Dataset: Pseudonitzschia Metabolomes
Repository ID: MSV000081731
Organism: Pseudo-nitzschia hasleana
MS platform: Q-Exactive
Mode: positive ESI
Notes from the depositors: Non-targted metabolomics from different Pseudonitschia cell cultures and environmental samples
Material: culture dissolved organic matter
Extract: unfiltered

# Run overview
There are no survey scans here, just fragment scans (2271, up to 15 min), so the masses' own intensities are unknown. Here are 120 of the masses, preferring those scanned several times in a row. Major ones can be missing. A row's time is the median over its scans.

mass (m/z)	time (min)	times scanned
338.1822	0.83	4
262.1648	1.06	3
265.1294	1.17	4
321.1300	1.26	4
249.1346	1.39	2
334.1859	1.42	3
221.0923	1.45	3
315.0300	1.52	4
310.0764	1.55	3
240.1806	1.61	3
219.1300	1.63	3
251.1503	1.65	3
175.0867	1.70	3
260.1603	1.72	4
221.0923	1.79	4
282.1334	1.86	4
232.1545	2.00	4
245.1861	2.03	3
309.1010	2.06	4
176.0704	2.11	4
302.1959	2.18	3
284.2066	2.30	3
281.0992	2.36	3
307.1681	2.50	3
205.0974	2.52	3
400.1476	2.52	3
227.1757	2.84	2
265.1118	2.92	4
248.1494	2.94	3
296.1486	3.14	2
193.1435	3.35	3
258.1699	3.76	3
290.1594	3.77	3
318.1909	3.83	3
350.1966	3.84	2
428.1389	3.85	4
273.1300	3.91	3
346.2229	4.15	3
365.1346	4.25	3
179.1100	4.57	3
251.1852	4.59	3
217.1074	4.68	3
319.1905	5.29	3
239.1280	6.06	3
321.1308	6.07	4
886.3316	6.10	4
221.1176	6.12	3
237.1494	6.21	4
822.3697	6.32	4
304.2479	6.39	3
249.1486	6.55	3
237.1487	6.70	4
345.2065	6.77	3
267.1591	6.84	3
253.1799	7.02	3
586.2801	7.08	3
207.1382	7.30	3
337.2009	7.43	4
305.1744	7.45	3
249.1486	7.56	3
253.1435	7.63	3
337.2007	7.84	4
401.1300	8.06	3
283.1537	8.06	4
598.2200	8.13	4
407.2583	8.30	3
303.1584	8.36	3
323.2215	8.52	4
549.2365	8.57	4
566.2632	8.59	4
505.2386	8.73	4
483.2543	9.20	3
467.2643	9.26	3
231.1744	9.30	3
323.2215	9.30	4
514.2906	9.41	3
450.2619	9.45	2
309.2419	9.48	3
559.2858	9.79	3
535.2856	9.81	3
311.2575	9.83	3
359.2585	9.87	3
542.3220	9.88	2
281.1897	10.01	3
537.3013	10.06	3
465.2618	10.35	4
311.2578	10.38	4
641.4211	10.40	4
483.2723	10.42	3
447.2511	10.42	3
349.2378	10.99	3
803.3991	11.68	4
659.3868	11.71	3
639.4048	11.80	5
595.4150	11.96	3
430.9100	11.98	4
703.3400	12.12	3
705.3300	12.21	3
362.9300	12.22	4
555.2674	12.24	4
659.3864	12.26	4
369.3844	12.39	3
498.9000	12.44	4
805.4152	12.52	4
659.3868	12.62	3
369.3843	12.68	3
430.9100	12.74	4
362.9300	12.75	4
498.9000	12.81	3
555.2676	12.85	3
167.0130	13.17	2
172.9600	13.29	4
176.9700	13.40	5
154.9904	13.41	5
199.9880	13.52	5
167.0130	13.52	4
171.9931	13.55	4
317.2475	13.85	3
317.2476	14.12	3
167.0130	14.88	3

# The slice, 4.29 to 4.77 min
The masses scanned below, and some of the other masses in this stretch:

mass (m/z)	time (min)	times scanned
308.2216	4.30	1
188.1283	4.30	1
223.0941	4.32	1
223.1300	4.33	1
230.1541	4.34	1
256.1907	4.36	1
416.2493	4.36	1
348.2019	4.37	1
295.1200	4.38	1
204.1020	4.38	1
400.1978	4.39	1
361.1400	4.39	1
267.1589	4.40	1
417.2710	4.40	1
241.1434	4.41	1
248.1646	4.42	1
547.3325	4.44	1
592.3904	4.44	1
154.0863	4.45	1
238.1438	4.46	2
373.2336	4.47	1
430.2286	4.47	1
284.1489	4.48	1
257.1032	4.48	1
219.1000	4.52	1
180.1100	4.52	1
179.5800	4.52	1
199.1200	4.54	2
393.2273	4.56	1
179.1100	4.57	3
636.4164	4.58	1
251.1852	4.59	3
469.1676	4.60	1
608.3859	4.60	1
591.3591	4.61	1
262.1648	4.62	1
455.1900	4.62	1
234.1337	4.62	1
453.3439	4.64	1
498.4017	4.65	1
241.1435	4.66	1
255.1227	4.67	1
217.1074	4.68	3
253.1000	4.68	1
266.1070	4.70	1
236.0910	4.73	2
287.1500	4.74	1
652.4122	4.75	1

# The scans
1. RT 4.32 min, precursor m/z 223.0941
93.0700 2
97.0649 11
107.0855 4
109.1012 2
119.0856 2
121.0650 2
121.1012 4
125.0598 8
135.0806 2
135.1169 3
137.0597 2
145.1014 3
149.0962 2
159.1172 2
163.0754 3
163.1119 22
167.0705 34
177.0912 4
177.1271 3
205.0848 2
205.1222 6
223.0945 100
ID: Likely formula C10H16O4 ([M+Na]+, ion C10H16NaO4+). Estimated probability 0.76.
Peak formulas, by exact mass:
223.0945 C10H16NaO4+ precursor
167.0705 C9H11O3+
163.0754 C10H11O2+
149.0962 C10H13O+
137.0597 C8H9O2+
135.0806 C9H11O+
125.0598 C7H9O2+ (C3H7NaO2 lost)
121.1012 C9H13+ (CH3NaO4 lost)
121.0650 C8H9O+
119.0856 C9H11+
109.1012 C8H13+ (C2H3NaO4 lost)
107.0855 C8H11+ (C2H5NaO4 lost)
97.0649 C6H9O+ (C4H7NaO3 lost)
93.0700 C7H9+ (C3H7NaO4 lost)

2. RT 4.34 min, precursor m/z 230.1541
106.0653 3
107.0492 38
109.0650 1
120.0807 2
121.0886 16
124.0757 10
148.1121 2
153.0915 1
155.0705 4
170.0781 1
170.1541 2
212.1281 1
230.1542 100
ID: Likely formula C15H19NO ([M+H]+, ion C15H20NO+). Estimated probability 0.73.
Peak formulas, by exact mass:
230.1542 C15H20NO+ precursor
148.1121 C10H14N+ (C5H6O lost)
124.0757 C7H10NO+ (C8H10 lost)
121.0886 C8H11N+•
120.0807 C8H10N+ (C7H10O lost)
107.0492 C7H7O+ (C8H13N lost)
106.0653 C7H8N+ (C8H12O lost)

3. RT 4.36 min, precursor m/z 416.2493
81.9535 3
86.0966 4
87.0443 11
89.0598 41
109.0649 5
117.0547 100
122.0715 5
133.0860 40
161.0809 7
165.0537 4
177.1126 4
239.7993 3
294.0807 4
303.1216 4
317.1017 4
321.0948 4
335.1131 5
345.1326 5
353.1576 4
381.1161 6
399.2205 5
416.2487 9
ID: [M+NH4]+ of C17H34O10; a weak lead is COC(=O)COCCOCCOCCOCCOCCOCCOCCO or something close to it. Estimated probability 0.52. Likely class: Carboxylic acids and derivatives.
Structure candidates for C17H34O10 [M+NH4]+, most likely first:
COC(=O)COCCOCCOCCOCCOCCOCCOCCO, p=38%
not listed, p=62%
Peak formulas, by exact mass:
416.2487 C17H38NO10+ precursor
161.0809 C7H13O4+
133.0860 C6H13O3+
117.0547 C5H9O3+
109.0649 C7H9O+
89.0598 C4H9O2+
87.0443 C4H7O2+

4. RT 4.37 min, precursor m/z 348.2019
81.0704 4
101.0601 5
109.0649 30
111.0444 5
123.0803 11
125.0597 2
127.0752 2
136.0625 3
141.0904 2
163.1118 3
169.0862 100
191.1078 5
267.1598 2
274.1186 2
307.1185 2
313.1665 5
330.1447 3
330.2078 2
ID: Likely formula C16H26O7 ([M+NH4]+, ion C16H30NO7+). Estimated probability 0.85.
Peak formulas, by exact mass:
191.1078 C12H15O2+
169.0862 C9H13O3+ (C7H17NO4 lost)
123.0803 C8H11O+
111.0444 C6H7O2+
109.0649 C7H9O+
101.0601 C5H9O2+
81.0704 C6H9+

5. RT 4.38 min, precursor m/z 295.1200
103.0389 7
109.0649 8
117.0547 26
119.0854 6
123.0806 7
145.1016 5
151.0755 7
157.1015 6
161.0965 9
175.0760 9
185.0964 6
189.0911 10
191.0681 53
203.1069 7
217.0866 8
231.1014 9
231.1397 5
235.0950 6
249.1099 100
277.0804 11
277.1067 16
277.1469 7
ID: Small ions: 157.1015 C12H13+, 145.1016 C11H13+, 123.0806 C8H11O+, 119.0854 C9H11+, 117.0547 C5H9O3+, 109.0649 C7H9O+, 103.0389 C4H7O3+.

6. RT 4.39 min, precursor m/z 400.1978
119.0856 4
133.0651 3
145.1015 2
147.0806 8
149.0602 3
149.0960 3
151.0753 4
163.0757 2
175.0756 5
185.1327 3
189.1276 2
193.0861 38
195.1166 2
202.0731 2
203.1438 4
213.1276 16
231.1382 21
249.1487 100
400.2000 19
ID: Best ion formula, uncertain: C20H26N5O4+. Estimated probability 0.50.
Peak formulas, by exact mass:
400.2000 C20H26N5O4+ precursor
249.1487 C15H21O3+ (C5H5N5O lost)
231.1382 C15H19O2+ (C5H7N5O2 lost)
213.1276 C15H17O+ (C5H9N5O3 lost)
203.1438 C14H19O+ (C6H7N5O3 lost)
193.0861 C11H13O3+
175.0756 C11H11O2+
151.0753 C9H11O2+
147.0806 C10H11O+

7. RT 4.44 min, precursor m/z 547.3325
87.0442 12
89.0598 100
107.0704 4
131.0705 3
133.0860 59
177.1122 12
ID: Likely dodecaethylene glycol, OCCOCCOCCOCCOCCOCCOCCOCCOCCOCCOCCOCCO (C24H50O13, [M+H]+). Estimated probability 0.84.
Structure candidates for C24H50O13 [M+H]+, most likely first:
dodecaethylene glycol, OCCOCCOCCOCCOCCOCCOCCOCCOCCOCCOCCOCCO, p=84%
not listed, p=16%
Peak formulas, by exact mass:
177.1122 C8H17O4+
133.0860 C6H13O3+
107.0704 C4H11O3+
89.0598 C4H9O2+
87.0442 C4H7O2+

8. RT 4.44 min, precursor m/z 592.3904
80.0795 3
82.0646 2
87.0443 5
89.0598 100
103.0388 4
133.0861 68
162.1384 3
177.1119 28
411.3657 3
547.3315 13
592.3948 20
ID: [M+NH4]+ of C26H54O13; a weak lead is OCCOCCOCCOCCOCCOCCCCOCCOCCOCCOCCOCCOCCO or something close to it. Estimated probability 0.50. Likely class: Organooxygen compounds.
Peak formulas, by exact mass:
592.3948 C26H58NO13+ precursor
547.3315 C24H51O13+ (C2H7N lost)
177.1119 C8H17O4+
133.0861 C6H13O3+
89.0598 C4H9O2+
87.0443 C4H7O2+

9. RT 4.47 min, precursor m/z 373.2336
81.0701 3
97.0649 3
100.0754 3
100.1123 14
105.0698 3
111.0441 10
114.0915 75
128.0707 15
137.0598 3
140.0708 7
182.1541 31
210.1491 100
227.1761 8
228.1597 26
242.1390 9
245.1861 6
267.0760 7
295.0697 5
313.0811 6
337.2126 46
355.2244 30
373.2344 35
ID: [M+H]+ of C18H32N2O6; a weak lead is O=C(O)CCCCC(=O)NCCCCCCNC(=O)CCCCC(=O)O or something close to it. Estimated probability 0.51. Likely class: Carboxylic acids and derivatives.
Structure candidates for C18H32N2O6 [M+H]+, most likely first:
O=C(O)CCCCC(=O)NCCCCCCNC(=O)CCCCC(=O)O, p=25%
not listed, p=75%
Peak formulas, by exact mass:
373.2344 C18H33N2O6+ precursor
355.2244 C18H31N2O5+ (H2O lost)
337.2126 C18H29N2O4+ (2 H2O lost)
245.1861 C12H25N2O3+ (C6H8O3 lost)
242.1390 C12H20NO4+ (C6H13NO2 lost)
228.1597 C12H22NO3+ (C6H11NO3 lost)
227.1761 C12H23N2O2+ (C6H10O4 lost)
210.1491 C12H20NO2+ (C6H13NO4 lost)
182.1541 C11H20NO+ (C7H13NO5 lost)
140.0708 C7H10NO2+
128.0707 C6H10NO2+
114.0915 C6H12NO+
111.0441 C6H7O2+
100.1123 C6H14N+

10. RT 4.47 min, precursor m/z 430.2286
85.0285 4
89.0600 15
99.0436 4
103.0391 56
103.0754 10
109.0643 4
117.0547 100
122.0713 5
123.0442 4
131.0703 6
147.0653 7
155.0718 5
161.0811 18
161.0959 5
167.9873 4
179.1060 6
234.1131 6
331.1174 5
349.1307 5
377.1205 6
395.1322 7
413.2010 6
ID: Likely COC(=O)COCCOCCOCCOCCOCCOCCOCC(=O)O (C17H32O11, [M+NH4]+). Estimated probability 0.71. Likely class: Carboxylic acids and derivatives.
Structure candidates for C17H32O11 [M+NH4]+, most likely first:
COC(=O)COCCOCCOCCOCCOCCOCCOCC(=O)O, p=71%
not listed, p=29%
Peak formulas, by exact mass:
413.2010 C17H33O11+ (NH3 lost)
234.1131 C13H16NO3+
179.1060 C11H15O2+
161.0959 C11H13O+
161.0811 C7H13O4+
147.0653 C6H11O4+
131.0703 C6H11O3+
123.0442 C7H7O2+
117.0547 C5H9O3+
109.0643 C7H9O+
103.0754 C5H11O2+
103.0391 C4H7O3+
99.0436 C5H7O2+
89.0600 C4H9O2+
85.0285 C4H5O2+

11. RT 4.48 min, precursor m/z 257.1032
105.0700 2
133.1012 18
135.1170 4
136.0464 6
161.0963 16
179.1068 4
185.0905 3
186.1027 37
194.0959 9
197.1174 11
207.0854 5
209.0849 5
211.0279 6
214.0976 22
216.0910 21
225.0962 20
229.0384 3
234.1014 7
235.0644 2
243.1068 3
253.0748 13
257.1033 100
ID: [M+H]+ of C13H12N4O2; a weak lead is Lumiflavin, Cc1cc2nc3c(O)nc(=O)nc-3n(C)c2cc1C or something close to it.

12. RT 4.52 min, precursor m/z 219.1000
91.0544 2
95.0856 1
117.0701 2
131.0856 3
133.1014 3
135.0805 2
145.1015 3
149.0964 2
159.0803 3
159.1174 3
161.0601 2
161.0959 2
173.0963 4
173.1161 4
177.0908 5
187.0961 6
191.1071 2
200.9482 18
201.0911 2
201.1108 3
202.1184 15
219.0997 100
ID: Best ion formula, uncertain: C11H16NaO3+. This ion alone may not settle the call.

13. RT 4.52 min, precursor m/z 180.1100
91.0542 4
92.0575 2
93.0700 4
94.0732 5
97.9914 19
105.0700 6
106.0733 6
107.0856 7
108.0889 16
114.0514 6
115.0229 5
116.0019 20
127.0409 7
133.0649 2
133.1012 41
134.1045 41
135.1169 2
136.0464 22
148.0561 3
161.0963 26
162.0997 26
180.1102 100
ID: Ion formula C11H15O2+; adduct and structure open. What was isolated is the M+1 isotope of that ion.

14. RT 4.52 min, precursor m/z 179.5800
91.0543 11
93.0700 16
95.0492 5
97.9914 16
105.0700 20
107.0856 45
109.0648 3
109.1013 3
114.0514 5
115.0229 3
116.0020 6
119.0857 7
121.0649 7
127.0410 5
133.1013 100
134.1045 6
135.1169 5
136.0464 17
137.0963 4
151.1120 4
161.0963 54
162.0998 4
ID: Unknown.

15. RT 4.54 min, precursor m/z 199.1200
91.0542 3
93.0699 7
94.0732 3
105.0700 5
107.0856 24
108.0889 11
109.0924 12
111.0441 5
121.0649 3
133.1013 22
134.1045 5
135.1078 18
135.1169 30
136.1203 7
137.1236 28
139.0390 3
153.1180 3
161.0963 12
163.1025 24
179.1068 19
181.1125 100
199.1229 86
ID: Small ions: 135.1169 C10H15+, 133.1013 C10H13+, 107.0856 C8H11+, 93.0699 C7H9+.

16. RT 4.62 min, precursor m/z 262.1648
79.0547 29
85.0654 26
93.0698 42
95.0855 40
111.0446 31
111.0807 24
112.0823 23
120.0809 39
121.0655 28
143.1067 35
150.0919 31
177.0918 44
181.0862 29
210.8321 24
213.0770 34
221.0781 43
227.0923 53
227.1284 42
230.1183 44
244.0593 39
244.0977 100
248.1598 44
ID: Losses from the precursor: H2O + NH3 to 227.1284. Small ions: 143.1067 C8H15O2+, 111.0807 C7H11O+, 95.0855 C7H11+, 85.0654 C5H9O+, 79.0547 C6H7+.

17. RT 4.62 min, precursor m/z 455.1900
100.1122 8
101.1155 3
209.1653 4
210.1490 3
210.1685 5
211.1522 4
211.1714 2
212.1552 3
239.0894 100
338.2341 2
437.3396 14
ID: Tentatively Lactone G (AA-DEG), O=C1CCCCC(=O)OCCOCCO1 (C10H16O5, [2M+Na]+). This ion alone may not settle the call. Estimated probability 0.67.
Peak formulas, by exact mass:
239.0894 C10H16NaO5+

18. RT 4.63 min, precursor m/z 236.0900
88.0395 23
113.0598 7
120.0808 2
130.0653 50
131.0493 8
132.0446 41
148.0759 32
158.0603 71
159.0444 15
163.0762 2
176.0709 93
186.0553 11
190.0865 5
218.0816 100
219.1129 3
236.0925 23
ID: Small ions: 130.0653 C9H8N+, 113.0598 C6H9O2+, 88.0395 C3H6NO2+.

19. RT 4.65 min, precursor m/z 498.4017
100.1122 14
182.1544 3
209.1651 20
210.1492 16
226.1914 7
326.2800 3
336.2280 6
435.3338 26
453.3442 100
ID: Best ion formula, uncertain: C25H56NO8+. This spectrum alone may not be enough to confirm it. Estimated probability 0.52.
Structure candidates for C25H52O8 [M+NH4]+, most likely first:
CCCCCCCCCCCOCCOCCOCCOCCOCCOCCOCCO, p=29%
not listed, p=71%
Peak formulas, by exact mass:
453.3442 C23H49O8+ (C2H7N lost)
210.1492 C12H20NO2+

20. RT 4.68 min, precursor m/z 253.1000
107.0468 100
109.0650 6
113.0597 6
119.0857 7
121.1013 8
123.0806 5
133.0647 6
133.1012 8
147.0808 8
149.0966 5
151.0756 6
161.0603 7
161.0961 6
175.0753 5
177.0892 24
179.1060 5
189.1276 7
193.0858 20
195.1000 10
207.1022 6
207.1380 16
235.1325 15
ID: Small ions: 151.0756 C9H11O2+, 149.0966 C10H13O+, 133.1012 C10H13+, 123.0806 C8H11O+, 121.1013 C9H13+, 119.0857 C9H11+, 113.0597 C6H9O2+, 109.0650 C7H9O+.

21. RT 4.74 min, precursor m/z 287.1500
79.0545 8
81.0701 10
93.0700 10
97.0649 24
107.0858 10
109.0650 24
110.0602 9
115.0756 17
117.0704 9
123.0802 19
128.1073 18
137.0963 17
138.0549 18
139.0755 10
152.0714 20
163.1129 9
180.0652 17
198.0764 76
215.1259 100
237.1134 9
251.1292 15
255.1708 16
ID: Losses from the precursor: 2 H2O to 251.1292. Small ions: 138.0549 C7H8NO2+, 137.0963 C9H13O+, 128.1073 C7H14NO+, 123.0802 C8H11O+, 115.0756 C6H11O2+, 110.0602 C6H8NO+, 109.0650 C7H9O+, 107.0858 C8H11+, 97.0649 C6H9O+, 93.0700 C7H9+, 81.0701 C6H9+, 79.0545 C6H7+.

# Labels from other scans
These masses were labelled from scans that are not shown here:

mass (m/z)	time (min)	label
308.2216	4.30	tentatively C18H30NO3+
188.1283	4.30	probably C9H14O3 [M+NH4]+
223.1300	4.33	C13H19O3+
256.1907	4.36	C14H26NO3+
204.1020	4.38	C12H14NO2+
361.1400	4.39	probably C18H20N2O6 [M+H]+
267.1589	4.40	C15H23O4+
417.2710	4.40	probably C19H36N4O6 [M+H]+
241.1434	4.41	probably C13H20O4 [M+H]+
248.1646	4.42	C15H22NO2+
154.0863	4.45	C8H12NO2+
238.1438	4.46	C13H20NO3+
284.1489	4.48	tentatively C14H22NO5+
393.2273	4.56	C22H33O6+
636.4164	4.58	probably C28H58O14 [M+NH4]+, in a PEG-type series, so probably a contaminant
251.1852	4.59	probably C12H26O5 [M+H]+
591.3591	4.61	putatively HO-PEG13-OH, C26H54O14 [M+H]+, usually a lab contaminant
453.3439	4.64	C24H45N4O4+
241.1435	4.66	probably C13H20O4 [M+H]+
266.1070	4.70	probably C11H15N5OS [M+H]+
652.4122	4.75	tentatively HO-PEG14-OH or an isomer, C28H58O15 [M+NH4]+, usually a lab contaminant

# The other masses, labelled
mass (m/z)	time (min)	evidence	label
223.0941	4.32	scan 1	probably C10H16O4 [M+Na]+
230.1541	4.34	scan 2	probably C15H19NO [M+H]+
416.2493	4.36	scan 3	tentatively COC(=O)COCCOCCOCCOCCOCCOCCOCCO or an isomer, C17H34O10 [M+NH4]+, usually a lab contaminant
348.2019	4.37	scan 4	probably C16H26O7 [M+NH4]+
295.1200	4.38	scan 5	unlabelled
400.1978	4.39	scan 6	tentatively C20H26N5O4+
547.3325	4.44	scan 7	likely dodecaethylene glycol, C24H50O13 [M+H]+, usually a lab contaminant
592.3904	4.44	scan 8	tentatively OCCOCCOCCOCCOCCOCCCCOCCOCCOCCOCCOCCOCCO or an isomer, C26H54O13 [M+NH4]+, usually a lab contaminant
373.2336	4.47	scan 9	tentatively O=C(O)CCCCC(=O)NCCCCCCNC(=O)CCCCC(=O)O or an isomer, C18H32N2O6 [M+H]+, usually a lab contaminant
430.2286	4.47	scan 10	likely COC(=O)COCCOCCOCCOCCOCCOCCOCC(=O)O, C17H32O11 [M+NH4]+, usually a lab contaminant
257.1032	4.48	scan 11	tentatively Lumiflavin or an isomer, C13H12N4O2 [M+H]+
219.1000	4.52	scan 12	tentatively C11H16NaO3+
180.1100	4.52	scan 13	perhaps an isotope peak of C11H15O2+
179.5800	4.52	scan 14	unlabelled
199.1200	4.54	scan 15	unlabelled
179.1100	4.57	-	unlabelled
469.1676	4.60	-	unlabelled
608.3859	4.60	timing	probably [M+NH4]+ of the molecule that gives 591.3591 (putatively HO-PEG13-OH), usually a lab contaminant
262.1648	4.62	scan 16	unlabelled
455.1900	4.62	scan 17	tentatively Lactone G (AA-DEG), C10H16O5 [2M+Na]+, usually a lab contaminant
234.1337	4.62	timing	probably [M+NH4]+ of the molecule that gives 455.1900 (tentatively Lactone G (AA-DEG)), usually a lab contaminant
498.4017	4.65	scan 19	tentatively C25H56NO8+
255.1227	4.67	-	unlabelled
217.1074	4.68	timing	probably [M+H]+ of the molecule that gives 455.1900 (tentatively Lactone G (AA-DEG)), usually a lab contaminant
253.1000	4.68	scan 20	unlabelled
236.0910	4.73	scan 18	unlabelled
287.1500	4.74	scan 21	unlabelled

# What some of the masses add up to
- At 4.61 min, 2 masses probably come from one molecule, putatively HO-PEG13-OH (C26H54O14), usually a lab contaminant: 591.3591 [M+H]+ and 608.3859 [M+NH4]+.
- At 4.62 min, 3 masses probably come from one molecule, tentatively Lactone G (AA-DEG) (C10H16O5), usually a lab contaminant: 455.1900 [2M+Na]+, 217.1074 [M+H]+ and 234.1337 [M+NH4]+.